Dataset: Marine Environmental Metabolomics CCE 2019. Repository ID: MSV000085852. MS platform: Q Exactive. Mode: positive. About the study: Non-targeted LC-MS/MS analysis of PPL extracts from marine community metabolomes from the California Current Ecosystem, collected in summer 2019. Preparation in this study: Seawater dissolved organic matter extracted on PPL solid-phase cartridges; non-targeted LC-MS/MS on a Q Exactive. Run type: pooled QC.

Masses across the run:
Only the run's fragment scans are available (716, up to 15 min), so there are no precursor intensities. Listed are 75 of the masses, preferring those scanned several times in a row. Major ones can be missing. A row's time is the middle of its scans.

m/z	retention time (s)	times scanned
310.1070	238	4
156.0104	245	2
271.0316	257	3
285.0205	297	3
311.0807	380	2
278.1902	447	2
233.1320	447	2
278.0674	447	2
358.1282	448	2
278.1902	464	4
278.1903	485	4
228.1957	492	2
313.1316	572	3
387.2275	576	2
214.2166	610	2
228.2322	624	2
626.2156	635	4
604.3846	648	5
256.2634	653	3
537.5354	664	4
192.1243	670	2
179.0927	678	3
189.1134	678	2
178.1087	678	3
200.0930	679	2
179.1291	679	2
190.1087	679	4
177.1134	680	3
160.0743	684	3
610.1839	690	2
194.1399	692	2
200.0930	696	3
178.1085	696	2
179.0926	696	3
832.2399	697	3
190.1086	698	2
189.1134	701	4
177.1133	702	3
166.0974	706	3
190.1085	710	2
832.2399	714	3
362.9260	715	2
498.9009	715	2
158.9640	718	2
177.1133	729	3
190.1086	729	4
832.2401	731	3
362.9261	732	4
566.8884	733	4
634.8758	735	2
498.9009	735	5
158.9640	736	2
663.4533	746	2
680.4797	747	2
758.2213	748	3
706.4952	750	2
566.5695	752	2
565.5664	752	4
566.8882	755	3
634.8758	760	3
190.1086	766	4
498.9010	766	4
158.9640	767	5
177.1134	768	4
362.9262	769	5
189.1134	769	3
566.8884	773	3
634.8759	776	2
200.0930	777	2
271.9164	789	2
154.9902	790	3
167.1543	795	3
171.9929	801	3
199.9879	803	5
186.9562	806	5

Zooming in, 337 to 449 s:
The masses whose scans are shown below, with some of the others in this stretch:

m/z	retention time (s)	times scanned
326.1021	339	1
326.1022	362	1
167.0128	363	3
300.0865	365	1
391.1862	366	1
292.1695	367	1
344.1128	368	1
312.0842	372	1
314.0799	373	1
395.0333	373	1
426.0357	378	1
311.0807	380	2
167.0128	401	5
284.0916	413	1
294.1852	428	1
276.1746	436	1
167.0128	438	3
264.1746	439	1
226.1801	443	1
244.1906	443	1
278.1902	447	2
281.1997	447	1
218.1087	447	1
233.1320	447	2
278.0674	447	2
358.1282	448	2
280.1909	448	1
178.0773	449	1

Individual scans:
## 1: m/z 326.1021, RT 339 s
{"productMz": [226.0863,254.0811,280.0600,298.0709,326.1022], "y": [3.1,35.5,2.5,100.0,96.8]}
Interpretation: C18H16NO5+; most likely C18H15NO5 as [M+H]+. No structure assigned.

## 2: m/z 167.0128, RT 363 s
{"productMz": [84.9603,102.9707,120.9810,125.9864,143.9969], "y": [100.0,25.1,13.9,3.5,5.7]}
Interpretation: Reads as inorganic or metal-containing ion. Estimated probability 0.80.

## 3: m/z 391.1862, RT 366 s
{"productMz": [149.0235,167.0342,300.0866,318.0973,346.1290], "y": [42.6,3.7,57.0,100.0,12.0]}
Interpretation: Losses from the precursor: C2H7N to 346.1290. Small ions: 149.0235 C8H5O3+. Often a marker: 149.0235 (phthalate); isomers are possible.

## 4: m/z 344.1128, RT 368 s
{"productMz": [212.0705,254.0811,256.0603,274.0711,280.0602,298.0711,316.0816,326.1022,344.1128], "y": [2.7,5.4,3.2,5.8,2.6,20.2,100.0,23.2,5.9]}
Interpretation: C18H18NO6+; most likely C18H17NO6 as [M+H]+. No structure assigned.

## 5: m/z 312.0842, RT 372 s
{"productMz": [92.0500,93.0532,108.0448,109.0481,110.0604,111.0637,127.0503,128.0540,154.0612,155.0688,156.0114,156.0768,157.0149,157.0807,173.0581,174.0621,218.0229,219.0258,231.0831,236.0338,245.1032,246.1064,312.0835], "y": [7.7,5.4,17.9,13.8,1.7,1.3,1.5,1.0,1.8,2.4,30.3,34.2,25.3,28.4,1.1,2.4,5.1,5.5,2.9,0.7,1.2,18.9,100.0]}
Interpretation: [M+H]+ of C12H14N4O4S; best candidate, uncertain: Sulfadimethoxine, COc1cc(NS(=O)(=O)c2ccc(N)cc2)nc(OC)n1. What was isolated is the M+1 isotope of that ion. Estimated probability 0.65.

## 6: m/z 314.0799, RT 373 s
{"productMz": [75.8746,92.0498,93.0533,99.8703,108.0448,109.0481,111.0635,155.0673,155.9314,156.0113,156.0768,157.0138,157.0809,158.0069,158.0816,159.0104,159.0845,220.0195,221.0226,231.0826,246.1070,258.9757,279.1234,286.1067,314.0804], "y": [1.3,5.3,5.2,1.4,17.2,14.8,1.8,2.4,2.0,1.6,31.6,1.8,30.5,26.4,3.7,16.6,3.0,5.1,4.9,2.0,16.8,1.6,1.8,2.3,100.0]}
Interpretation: Small ions: 157.0138 C6H5O5+, 156.0768 C6H10N3O2+, 108.0448 C6H6NO+, 92.0498 C6H6N+.

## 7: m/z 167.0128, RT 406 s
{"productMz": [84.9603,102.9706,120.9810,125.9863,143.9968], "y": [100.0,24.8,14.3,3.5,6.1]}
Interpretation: Reads as inorganic or metal-containing ion. Estimated probability 0.80.

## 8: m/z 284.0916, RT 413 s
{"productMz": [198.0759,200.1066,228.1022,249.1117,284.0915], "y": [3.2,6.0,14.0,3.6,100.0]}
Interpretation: C16H14NO4+; most likely C16H13NO4 as [M+H]+. No structure assigned. Estimated probability 0.71.
Peaks: 284.0915 = precursor; 228.1022 = C14H14NO2+

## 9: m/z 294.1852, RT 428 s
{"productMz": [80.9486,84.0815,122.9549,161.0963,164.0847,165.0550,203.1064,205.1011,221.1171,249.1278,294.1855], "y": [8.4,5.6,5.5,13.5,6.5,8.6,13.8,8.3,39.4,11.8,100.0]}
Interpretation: Best ion formula, uncertain: C20H24NO+. This ion alone may not settle the call.

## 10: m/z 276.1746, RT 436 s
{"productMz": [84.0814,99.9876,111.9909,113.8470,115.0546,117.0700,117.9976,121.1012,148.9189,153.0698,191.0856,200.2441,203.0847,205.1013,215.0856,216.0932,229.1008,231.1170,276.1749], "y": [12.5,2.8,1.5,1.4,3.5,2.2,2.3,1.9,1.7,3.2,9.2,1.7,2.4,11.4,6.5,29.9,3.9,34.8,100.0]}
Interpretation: Likely cyclobenzaprine, CN(C)CCC=C1c2ccccc2C=Cc2ccccc21 (C20H21N, [M+H]+). Estimated probability 0.74. Likely class: Dibenzocycloheptenes.
Peaks: 276.1749 = precursor; 231.1170 = C18H15+; 216.0932 = C17H12+•; 205.1013 = C16H13+; 191.0856 = C15H11+; 153.0698 = C12H9+; 121.1012 = C9H13+; 117.0700 = C9H9+; 115.0546 = C9H7+; 84.0814 = C5H10N+
Structure candidates for C20H21N [M+H]+, most likely first: cyclobenzaprine, CN(C)CCC=C1c2ccccc2C=Cc2ccccc21: 0.74; other: 0.26

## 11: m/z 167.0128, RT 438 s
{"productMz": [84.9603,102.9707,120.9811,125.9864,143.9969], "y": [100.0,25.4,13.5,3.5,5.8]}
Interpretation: Reads as inorganic or metal-containing ion. Estimated probability 0.80.

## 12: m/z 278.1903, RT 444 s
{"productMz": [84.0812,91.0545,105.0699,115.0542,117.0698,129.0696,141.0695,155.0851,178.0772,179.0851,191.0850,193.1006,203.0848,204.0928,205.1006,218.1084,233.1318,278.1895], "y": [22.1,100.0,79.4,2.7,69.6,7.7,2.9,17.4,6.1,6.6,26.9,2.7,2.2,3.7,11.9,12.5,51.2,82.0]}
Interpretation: Small ions: 105.0699 C8H9+, 91.0545 C7H7+, 84.0812 C5H10N+. Often a marker: 91.0545 (benzyl or tropylium), 84.0812 (lysine or pipecolate immonium); isomers are possible.

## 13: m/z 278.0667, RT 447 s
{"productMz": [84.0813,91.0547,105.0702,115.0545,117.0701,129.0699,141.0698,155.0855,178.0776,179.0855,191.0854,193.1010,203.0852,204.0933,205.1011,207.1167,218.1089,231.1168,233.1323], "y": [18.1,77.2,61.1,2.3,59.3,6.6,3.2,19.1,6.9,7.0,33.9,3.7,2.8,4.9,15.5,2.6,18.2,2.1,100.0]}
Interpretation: Small ions: 117.0701 C9H9+, 105.0702 C8H9+, 91.0547 C7H7+. Often a marker: 91.0547 (benzyl or tropylium); isomers are possible.

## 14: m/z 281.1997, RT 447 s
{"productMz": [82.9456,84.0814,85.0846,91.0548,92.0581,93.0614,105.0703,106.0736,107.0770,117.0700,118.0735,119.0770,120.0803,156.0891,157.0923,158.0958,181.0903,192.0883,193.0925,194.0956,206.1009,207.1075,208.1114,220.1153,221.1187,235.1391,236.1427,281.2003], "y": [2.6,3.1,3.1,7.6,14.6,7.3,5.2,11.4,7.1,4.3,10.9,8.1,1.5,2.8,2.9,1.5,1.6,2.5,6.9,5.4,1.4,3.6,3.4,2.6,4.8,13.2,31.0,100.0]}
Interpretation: Losses from the precursor: C2H7N to 236.1427. Small ions: 117.0700 C9H9+, 105.0703 C8H9+, 91.0548 C7H7+, 84.0814 C5H10N+. Often a marker: 91.0548 (benzyl or tropylium); isomers are possible.

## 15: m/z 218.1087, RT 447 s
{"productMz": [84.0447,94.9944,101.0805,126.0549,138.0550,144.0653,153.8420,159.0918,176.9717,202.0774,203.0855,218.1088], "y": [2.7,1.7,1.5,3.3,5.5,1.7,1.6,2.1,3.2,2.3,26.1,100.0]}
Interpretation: No confident match or formula.

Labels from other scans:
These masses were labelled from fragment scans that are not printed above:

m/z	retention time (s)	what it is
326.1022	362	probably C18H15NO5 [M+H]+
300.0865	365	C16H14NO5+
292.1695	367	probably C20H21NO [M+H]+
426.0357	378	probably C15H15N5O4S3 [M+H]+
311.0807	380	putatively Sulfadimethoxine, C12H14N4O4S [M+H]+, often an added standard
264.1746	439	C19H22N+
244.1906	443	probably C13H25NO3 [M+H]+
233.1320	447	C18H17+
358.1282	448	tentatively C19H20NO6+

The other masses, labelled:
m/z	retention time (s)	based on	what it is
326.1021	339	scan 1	probably C18H15NO5 [M+H]+
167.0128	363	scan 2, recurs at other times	probably an inorganic or metal-containing ion (perhaps background, or a peak's tail)
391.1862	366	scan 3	unassigned
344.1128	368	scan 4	probably C18H17NO6 [M+H]+
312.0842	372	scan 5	perhaps an isotope peak of C12H15N4O4S+
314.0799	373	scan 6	unassigned
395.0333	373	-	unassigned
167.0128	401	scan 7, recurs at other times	probably an inorganic or metal-containing ion (perhaps background, or a peak's tail)
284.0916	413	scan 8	probably C16H13NO4 [M+H]+
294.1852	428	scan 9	tentatively C20H24NO+
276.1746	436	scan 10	likely cyclobenzaprine, C20H21N [M+H]+
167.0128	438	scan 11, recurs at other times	probably an inorganic or metal-containing ion (perhaps background, or a peak's tail)
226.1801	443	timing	probably [M+H-H2O]+ of the molecule that gives 244.1906 (C13H25NO3)
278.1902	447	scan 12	unassigned
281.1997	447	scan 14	unassigned
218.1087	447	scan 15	unassigned
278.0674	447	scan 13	unassigned
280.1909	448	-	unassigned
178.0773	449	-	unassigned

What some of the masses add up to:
- At 443 s, 2 masses probably come from one molecule, C13H25NO3: 244.1906 [M+H]+ and 226.1801 [M+H-H2O]+.